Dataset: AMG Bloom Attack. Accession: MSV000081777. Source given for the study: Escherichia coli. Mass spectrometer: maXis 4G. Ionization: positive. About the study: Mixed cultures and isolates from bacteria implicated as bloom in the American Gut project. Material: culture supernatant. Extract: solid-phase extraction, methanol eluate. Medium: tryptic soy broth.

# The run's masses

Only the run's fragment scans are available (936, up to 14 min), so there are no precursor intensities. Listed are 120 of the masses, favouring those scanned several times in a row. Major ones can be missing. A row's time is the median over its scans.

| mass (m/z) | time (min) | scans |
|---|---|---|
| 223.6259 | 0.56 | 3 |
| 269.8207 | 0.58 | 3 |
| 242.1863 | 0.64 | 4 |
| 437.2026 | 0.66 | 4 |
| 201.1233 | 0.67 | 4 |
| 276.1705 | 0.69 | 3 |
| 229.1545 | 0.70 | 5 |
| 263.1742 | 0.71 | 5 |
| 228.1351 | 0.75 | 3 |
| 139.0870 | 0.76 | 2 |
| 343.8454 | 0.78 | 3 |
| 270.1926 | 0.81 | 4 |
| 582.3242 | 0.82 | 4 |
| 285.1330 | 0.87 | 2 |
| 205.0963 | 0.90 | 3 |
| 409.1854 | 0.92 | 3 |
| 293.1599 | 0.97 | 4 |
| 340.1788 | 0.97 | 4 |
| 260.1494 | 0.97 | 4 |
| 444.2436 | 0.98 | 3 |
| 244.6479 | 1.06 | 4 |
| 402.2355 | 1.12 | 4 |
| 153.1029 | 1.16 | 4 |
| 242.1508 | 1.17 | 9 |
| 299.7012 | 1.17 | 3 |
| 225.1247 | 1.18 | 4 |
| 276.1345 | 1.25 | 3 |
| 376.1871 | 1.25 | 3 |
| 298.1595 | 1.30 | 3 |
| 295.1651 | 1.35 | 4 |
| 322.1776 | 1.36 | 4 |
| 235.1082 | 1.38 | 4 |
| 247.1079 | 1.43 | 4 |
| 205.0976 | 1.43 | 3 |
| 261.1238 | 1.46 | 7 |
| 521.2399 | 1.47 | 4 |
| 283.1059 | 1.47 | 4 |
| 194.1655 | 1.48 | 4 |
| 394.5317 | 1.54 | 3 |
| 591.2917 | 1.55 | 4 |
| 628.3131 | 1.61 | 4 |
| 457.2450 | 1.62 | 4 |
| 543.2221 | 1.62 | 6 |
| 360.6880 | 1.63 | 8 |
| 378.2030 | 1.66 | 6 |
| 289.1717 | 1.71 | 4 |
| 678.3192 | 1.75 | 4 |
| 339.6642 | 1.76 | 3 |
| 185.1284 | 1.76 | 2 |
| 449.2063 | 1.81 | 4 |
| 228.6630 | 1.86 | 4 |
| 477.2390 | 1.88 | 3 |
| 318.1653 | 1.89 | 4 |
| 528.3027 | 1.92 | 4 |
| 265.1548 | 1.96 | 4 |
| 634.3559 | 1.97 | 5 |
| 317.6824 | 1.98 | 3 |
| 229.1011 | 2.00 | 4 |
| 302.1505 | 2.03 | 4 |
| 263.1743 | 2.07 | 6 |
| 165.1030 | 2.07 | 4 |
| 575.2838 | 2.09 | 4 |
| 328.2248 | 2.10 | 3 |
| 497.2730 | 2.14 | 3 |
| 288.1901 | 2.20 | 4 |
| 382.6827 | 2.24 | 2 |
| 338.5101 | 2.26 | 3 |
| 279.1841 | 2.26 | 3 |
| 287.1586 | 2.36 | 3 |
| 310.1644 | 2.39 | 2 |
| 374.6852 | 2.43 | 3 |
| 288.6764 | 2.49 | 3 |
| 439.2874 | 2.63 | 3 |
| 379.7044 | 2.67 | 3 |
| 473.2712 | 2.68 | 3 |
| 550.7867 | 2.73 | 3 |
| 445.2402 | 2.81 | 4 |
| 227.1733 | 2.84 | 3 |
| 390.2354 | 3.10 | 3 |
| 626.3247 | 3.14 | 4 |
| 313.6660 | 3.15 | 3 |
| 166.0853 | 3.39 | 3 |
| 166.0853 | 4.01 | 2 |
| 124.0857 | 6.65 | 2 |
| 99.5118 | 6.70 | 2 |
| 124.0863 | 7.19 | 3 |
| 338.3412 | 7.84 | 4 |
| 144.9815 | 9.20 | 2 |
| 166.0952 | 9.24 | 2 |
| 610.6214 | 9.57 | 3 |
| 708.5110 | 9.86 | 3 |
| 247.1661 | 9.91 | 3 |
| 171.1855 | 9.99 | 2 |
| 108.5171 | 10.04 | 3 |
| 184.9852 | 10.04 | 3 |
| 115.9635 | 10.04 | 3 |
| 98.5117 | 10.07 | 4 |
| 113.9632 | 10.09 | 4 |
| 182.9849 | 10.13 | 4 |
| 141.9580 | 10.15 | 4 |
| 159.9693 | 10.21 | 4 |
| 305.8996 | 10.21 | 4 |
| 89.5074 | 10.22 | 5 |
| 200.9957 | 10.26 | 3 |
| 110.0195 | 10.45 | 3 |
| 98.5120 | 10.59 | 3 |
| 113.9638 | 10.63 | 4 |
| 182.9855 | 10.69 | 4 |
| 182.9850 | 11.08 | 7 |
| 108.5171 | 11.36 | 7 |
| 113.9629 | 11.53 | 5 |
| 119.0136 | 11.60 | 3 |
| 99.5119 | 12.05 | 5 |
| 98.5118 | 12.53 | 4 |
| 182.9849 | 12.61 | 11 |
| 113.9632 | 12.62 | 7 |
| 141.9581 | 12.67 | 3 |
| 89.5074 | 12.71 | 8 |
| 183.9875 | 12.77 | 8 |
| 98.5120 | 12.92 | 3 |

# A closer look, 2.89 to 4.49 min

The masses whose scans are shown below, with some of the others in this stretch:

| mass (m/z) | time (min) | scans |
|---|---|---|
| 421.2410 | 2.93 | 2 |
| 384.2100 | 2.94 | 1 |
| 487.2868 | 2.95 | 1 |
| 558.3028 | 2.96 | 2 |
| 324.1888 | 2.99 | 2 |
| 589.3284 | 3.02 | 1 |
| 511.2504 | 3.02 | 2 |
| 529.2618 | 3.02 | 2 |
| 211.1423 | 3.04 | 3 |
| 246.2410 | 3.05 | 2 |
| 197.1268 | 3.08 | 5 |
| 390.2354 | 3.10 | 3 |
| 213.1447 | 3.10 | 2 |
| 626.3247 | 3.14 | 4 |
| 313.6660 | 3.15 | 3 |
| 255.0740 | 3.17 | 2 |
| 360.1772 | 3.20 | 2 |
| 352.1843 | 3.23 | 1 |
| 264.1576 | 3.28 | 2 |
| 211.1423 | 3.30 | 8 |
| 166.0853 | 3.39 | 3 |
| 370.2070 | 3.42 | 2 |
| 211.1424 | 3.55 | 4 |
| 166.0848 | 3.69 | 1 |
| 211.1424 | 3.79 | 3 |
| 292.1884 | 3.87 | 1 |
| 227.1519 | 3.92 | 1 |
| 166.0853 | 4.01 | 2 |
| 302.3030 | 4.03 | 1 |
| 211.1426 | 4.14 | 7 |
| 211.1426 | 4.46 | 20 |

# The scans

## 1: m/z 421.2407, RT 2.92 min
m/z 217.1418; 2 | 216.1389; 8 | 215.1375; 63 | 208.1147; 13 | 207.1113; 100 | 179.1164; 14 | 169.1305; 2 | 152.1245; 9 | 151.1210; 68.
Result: Ion C21H33N4O5+, likely [M+H]+ of C21H32N4O5; structure open. Class: Carboxylic acids and derivatives. A better scan would help confirm this.

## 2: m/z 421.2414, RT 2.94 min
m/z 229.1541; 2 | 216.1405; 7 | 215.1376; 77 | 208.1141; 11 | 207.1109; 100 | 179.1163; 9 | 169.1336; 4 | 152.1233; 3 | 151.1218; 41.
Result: Fragments: 215.1376 C10H19N2O3+, 207.1109 C11H15N2O2+. Ion C21H33N4O5+, likely [M+H]+ of C21H32N4O5; structure open. Class: Carboxylic acids and derivatives.

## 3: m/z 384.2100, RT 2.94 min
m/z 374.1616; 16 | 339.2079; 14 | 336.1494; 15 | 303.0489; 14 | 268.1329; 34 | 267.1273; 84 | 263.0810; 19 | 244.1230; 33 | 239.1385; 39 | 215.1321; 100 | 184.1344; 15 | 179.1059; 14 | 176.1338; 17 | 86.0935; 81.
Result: No confident match or formula.

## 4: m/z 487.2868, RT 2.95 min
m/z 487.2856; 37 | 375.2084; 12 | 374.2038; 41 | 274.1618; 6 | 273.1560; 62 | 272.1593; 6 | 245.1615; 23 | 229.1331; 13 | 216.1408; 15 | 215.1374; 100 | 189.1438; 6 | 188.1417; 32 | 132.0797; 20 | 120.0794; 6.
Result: Fragments: 374.2038 C20H28N3O4+, 273.1560 C11H21N4O4+, 215.1374 C10H19N2O3+, 188.1417 C13H18N+. Ion C26H39N4O5+, likely [M+H]+ of C26H38N4O5; structure open.

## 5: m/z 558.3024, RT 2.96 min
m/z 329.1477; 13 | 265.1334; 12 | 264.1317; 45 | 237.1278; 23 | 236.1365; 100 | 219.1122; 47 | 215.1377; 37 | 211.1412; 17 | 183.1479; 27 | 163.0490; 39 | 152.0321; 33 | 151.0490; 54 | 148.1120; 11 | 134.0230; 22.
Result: Small ions: 148.1120 C10H14N+.

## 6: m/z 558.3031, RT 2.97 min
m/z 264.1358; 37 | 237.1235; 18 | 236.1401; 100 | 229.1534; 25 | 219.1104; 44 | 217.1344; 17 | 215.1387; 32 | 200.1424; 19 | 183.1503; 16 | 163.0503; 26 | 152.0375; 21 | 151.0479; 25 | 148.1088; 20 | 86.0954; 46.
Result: Small ions: 86.0954 C5H12N+.

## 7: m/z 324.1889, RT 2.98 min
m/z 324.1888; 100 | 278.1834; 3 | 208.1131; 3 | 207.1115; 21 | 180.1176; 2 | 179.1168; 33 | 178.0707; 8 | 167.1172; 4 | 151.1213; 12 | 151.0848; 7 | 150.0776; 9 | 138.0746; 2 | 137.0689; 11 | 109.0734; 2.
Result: Assigned ions: 207.1115 C11H15N2O2+, 179.1168 C10H15N2O+. Ion C16H26N3O4+, likely [M+H]+ of C16H25N3O4; structure open. Class: Carboxylic acids and derivatives.

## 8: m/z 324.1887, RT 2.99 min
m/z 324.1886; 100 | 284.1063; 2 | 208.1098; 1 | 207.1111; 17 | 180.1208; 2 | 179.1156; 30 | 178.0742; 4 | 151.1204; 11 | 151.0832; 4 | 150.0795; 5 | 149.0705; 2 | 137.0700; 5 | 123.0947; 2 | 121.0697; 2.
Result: Assigned ions: 208.1098 C15H14N+, 207.1111 C11H15N2O2+, 149.0705 C8H9N2O+, 137.0700 C7H9N2O+. Ion C16H26N3O4+, likely [M+H]+ of C16H25N3O4; structure open. Class: Carboxylic acids and derivatives.

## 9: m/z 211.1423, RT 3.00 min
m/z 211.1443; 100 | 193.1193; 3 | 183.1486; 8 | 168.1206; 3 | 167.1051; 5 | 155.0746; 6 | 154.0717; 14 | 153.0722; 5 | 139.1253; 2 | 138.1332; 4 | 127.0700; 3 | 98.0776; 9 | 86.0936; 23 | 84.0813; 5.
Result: The ion is C11H19N2O2+. A better scan would help confirm this.

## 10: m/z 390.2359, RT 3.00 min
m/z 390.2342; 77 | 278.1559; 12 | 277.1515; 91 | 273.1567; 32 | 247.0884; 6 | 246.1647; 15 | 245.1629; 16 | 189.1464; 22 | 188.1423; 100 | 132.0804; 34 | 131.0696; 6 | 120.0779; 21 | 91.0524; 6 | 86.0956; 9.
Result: Fragment formulas: 277.1515 C15H21N2O3+, 188.1423 C13H18N+, 132.0804 C9H10N+. Best ion formula, uncertain: C21H32N3O4+.

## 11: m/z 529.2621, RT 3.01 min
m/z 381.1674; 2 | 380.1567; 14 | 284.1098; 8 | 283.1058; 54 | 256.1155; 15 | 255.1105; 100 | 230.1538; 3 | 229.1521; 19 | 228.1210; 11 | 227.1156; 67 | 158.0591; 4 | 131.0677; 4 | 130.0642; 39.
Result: Best ion formula, uncertain: C27H37N4O7+. This ion alone may not settle the call.

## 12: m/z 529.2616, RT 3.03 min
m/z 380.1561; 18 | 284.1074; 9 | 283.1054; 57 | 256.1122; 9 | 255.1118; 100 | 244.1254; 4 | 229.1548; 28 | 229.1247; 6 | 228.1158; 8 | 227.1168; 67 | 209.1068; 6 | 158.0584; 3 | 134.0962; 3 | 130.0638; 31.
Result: Best ion formula, uncertain: C27H37N4O7+. This ion alone may not settle the call.

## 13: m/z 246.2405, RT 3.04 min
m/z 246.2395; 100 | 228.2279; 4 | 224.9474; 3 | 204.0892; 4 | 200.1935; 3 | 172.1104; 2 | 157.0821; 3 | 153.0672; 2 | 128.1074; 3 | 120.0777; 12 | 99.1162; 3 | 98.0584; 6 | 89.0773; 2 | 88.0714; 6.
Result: The ion is C14H32NO2+. A better scan would help confirm this.

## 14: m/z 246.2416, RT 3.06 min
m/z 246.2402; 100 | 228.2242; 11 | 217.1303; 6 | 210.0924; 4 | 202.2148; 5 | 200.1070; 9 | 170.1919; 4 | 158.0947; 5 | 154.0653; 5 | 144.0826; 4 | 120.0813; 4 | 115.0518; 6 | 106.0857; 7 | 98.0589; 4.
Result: Best ion formula, uncertain: C14H32NO2+. A better scan would help confirm this.

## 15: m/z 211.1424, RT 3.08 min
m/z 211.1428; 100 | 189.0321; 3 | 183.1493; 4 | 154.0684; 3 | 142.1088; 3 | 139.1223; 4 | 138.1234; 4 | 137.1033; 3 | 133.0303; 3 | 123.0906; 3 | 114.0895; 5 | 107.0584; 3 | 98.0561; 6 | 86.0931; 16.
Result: The ion is C11H19N2O2+. A better scan would help confirm this.

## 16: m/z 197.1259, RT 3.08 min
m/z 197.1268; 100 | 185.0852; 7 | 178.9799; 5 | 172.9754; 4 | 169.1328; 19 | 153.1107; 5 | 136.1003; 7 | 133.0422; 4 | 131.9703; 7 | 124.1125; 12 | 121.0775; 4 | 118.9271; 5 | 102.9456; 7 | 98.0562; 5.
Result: Unknown.

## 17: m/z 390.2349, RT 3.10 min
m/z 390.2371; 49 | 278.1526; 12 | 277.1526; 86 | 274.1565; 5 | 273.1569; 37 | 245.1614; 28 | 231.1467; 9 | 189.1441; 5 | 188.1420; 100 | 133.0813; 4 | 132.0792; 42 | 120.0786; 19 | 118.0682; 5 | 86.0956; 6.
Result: Assigned product ions: 277.1526 C15H21N2O3+, 188.1420 C13H18N+. Best ion formula, uncertain: C21H32N3O4+.

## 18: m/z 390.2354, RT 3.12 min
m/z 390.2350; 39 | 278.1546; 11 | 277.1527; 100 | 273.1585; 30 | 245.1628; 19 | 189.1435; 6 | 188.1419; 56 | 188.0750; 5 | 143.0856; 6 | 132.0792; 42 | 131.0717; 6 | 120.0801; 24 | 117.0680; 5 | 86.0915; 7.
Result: Assigned product ions: 277.1527 C15H21N2O3+, 188.1419 C13H18N+, 132.0792 C9H10N+. Best ion formula, uncertain: C21H32N3O4+.

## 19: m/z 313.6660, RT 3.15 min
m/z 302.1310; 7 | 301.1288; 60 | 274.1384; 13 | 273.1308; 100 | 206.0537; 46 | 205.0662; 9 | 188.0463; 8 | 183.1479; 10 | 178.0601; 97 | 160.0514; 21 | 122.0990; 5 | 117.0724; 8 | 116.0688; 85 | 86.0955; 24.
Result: Small ions: 86.0955 C5H12N+.

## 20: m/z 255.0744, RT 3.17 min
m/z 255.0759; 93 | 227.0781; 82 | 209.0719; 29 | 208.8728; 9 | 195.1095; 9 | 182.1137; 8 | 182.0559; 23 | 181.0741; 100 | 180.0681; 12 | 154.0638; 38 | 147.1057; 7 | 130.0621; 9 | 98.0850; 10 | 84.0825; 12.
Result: Ion C14H11N2O3+, likely [M+H]+ of C14H10N2O3; structure open. A better scan would help confirm this.

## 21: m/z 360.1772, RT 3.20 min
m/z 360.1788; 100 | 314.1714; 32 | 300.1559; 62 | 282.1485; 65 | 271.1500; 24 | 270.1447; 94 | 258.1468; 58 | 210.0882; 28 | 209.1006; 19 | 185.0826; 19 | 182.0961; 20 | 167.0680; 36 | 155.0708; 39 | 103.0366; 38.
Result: Best ion formula, uncertain: C20H26NO5+. A better scan would help confirm this.

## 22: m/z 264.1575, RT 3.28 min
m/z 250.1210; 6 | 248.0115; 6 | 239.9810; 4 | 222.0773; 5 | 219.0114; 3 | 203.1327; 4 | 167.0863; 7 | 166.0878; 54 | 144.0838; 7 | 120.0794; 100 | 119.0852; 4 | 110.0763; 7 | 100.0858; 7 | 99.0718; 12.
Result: Ion C15H22NO3+, likely [M+H]+ of C15H21NO3; structure open. Class: Carboxylic acids and derivatives. A better scan would help confirm this.
Chance of each structure for C15H21NO3 [M+H]+: Phe-C6:0, CCCCCC(=O)NC(Cc1ccccc1)C(=O)O 0.48; 2-(4-methylpentanoylamino)-3-phenylpropanoic acid, CC(C)CCC(=O)NC(Cc1ccccc1)C(=O)O 0.15; not listed 0.37

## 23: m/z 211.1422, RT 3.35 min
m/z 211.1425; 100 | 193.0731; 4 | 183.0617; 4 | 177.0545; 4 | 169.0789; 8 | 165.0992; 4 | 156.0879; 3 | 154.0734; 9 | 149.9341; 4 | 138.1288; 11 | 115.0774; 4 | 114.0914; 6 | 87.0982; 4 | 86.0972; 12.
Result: Fragments: 138.1288 C9H16N+, 114.0914 C6H12NO+, 86.0972 C5H12N+. [M+H]+ of C11H18N2O2; a weak lead is Cyclo(proline-leucine), CC(C)CC1NC(=O)C2CCCN2C1=O or something close to it.
Chance of each structure for C11H18N2O2 [M+H]+: Cyclo(proline-leucine), CC(C)CC1NC(=O)C2CCCN2C1=O 0.43; not listed 0.57

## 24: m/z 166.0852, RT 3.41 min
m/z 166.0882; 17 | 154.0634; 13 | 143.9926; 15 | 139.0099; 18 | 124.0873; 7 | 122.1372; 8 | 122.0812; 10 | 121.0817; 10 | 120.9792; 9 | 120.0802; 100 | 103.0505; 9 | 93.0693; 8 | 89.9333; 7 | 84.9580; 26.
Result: Assigned ions: 120.0802 C8H10N+, 93.0693 C7H9+. Ion C9H12NO2+, likely [M+H]+ of C9H11NO2; structure open.

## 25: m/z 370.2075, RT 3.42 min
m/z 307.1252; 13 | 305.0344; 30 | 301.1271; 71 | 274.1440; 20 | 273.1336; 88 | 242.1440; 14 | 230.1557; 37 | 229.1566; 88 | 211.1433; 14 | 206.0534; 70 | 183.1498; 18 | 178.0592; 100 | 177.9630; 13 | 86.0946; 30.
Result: Small ions: 86.0946 C5H12N+.

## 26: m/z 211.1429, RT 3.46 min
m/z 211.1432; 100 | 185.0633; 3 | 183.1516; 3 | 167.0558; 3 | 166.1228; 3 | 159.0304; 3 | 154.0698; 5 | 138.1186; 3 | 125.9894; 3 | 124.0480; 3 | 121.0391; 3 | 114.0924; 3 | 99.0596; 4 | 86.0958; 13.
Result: The ion is C11H19N2O2+. A better scan would help confirm this.

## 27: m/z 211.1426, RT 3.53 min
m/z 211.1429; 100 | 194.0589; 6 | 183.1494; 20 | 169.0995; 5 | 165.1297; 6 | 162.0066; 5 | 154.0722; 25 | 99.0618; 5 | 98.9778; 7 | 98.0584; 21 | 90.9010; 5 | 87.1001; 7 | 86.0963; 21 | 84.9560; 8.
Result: [M+H]+ of C11H18N2O2; a weak lead is Cyclo(proline-leucine), CC(C)CC1NC(=O)C2CCCN2C1=O or something close to it. Class: Carboxylic acids and derivatives. A better scan would help confirm this.
Chance of each structure for C11H18N2O2 [M+H]+: Cyclo(proline-leucine), CC(C)CC1NC(=O)C2CCCN2C1=O 0.31; CCCCC1NC(=O)C2CCCN2C1=O 0.10; not listed 0.59

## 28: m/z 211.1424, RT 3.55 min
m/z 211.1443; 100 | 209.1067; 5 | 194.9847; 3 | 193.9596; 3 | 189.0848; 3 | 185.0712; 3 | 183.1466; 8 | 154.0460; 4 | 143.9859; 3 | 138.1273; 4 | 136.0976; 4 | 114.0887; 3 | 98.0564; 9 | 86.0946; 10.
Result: Fragment formulas: 138.1273 C9H16N+, 86.0946 C5H12N+. [M+H]+ of C11H18N2O2; a weak lead is Cyclo(proline-leucine), CC(C)CC1NC(=O)C2CCCN2C1=O or something close to it.

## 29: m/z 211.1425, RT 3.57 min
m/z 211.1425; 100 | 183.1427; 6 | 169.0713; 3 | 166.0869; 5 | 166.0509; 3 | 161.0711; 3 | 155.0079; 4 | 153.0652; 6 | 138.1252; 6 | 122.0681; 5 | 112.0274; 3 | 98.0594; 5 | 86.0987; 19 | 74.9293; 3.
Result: The ion is C11H19N2O2+. A better scan would help confirm this.

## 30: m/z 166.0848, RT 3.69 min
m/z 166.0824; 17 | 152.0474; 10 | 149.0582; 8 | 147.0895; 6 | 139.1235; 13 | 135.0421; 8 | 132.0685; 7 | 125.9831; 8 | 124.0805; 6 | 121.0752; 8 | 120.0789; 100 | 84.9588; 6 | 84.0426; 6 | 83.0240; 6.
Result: Ion C9H12NO2+, likely [M+H]+ of C9H11NO2; structure open. A better scan would help confirm this.
Chance of each structure for C9H11NO2 [M+H]+: Phenylalanine, NC(Cc1ccccc1)C(=O)O 0.25; not listed 0.75

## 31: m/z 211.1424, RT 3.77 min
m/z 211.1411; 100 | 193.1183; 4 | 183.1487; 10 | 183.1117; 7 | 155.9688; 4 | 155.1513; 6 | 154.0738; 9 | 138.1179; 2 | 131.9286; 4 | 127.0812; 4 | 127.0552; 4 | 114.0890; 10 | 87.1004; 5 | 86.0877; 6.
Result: Fragment formulas: 183.1487 C10H19N2O+, 183.1117 C9H15N2O2+. Best ion formula, uncertain: C11H19N2O2+.

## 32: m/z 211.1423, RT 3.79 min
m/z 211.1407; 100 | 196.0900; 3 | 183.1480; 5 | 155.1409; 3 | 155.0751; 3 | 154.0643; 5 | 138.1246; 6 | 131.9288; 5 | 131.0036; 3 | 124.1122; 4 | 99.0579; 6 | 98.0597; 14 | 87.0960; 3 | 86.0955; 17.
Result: Precursor loses CO to 183.1480. Small ions: 124.1122 C8H14N+, 86.0955 C5H12N+.

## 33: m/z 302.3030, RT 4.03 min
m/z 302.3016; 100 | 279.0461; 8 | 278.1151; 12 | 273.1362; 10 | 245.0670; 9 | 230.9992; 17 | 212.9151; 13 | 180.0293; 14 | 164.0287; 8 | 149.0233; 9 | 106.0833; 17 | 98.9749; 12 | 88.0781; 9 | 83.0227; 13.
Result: Best ion formula, uncertain: C18H40NO2+. A better scan would help confirm this.

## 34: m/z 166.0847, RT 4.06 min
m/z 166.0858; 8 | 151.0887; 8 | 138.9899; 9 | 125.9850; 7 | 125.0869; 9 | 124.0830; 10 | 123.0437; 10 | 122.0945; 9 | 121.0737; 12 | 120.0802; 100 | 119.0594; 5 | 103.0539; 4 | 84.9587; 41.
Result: Fragment formulas: 123.0437 C7H7O2+, 122.0945 C8H12N+, 120.0802 C8H10N+, 103.0539 C8H7+. Best ion formula, uncertain: C9H12NO2+.
Chance of each structure for C9H11NO2 [M+H]+: Phenylalanine, NC(Cc1ccccc1)C(=O)O 0.16; not listed 0.84

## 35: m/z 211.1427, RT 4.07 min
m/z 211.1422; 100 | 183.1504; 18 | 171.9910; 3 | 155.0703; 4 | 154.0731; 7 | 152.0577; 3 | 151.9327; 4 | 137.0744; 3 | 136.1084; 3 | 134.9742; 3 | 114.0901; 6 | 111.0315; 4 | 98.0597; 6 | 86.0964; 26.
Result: Peaks explained: 183.1504 C10H19N2O+, 114.0901 C6H12NO+, 98.0597 C5H8NO+, 86.0964 C5H12N+. Best ion formula, uncertain: C11H19N2O2+. Class: Carboxylic acids and derivatives.
Chance of each structure for C11H18N2O2 [M+H]+: Cyclo(proline-leucine), CC(C)CC1NC(=O)C2CCCN2C1=O 0.27; not listed 0.73

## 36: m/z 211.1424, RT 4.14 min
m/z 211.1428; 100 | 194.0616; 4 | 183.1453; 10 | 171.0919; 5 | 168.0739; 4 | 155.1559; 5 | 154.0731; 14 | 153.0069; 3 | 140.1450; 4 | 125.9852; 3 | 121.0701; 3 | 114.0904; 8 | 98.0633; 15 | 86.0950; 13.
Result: Fragments: 114.0904 C6H12NO+, 86.0950 C5H12N+. Best ion formula, uncertain: C11H19N2O2+.

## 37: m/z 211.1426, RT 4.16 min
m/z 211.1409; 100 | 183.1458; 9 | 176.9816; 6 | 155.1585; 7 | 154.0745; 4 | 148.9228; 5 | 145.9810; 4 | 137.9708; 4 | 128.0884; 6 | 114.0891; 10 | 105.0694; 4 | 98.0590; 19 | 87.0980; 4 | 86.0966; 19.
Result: Precursor loses CO to 183.1458. Small ions: 86.0966 C5H12N+.

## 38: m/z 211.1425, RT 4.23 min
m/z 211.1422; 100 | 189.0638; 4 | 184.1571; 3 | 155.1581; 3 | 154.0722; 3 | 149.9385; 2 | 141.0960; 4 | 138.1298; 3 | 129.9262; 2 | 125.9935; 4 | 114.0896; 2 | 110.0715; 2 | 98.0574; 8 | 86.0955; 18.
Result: The ion is C11H19N2O2+. A better scan would help confirm this.

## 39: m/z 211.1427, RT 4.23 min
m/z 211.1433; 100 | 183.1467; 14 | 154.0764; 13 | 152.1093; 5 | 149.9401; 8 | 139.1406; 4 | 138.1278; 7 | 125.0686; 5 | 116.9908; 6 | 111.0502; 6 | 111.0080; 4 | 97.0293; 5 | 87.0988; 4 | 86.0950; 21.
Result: The ion is C11H19N2O2+. A better scan would help confirm this.

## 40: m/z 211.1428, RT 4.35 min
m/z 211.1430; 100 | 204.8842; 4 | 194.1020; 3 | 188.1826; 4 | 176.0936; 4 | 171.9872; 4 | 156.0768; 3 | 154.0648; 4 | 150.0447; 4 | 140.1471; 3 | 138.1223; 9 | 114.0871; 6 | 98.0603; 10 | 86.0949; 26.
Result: Assigned product ions: 98.0603 C5H8NO+, 86.0949 C5H12N+. Ion C11H19N2O2+, likely [M+H]+ of C11H18N2O2; structure open.

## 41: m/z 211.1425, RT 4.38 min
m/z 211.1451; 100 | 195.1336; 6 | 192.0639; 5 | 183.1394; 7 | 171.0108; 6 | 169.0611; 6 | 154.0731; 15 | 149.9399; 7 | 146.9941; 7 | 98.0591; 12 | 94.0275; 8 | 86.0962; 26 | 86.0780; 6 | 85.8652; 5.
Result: The ion is C11H19N2O2+. A better scan would help confirm this.

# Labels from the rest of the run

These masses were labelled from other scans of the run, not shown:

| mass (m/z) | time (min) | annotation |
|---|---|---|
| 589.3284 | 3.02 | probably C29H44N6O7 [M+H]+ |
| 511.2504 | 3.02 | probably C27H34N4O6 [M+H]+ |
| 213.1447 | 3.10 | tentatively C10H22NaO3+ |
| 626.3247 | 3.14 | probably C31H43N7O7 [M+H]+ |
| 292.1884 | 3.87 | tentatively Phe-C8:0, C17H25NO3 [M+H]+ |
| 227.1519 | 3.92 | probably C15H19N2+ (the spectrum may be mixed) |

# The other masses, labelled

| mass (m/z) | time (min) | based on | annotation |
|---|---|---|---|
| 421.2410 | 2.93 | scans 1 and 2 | probably C21H32N4O5 [M+H]+ |
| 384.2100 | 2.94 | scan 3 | no label |
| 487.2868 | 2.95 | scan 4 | probably C26H38N4O5 [M+H]+ |
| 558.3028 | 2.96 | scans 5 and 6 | no label |
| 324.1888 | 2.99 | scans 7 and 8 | probably C16H25N3O4 [M+H]+ |
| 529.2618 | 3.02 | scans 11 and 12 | tentatively C27H37N4O7+ |
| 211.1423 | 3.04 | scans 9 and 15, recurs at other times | probably C11H19N2O2+ (perhaps background, or a peak's tail) |
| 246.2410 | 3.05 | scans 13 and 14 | probably C14H32NO2+ |
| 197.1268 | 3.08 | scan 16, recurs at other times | no label (perhaps background, or a peak's tail) |
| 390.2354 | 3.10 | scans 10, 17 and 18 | tentatively C21H32N3O4+ |
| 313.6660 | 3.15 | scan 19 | no label |
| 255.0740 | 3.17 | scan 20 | probably C14H10N2O3 [M+H]+ |
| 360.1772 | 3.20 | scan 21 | tentatively C20H26NO5+ |
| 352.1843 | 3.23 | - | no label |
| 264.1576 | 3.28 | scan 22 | probably C15H21NO3 [M+H]+ |
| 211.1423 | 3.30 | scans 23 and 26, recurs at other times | tentatively Cyclo(proline-leucine) or an isomer, C11H18N2O2 [M+H]+ (perhaps background, or a peak's tail) |
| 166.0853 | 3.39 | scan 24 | probably C9H11NO2 [M+H]+ |
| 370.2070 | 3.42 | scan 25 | no label |
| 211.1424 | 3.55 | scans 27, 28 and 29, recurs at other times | tentatively Cyclo(proline-leucine) or an isomer, C11H18N2O2 [M+H]+ (perhaps background, or a peak's tail) |
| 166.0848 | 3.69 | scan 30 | probably C9H11NO2 [M+H]+ |
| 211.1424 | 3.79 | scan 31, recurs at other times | tentatively C11H19N2O2+ (perhaps background, or a peak's tail) |
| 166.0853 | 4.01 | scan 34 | tentatively C9H12NO2+ |
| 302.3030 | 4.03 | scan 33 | tentatively C18H40NO2+ |
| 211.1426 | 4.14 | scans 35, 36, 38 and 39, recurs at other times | tentatively C11H19N2O2+ (perhaps background, or a peak's tail) |
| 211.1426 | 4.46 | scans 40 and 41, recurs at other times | probably C11H18N2O2 [M+H]+ (perhaps background, or a peak's tail) |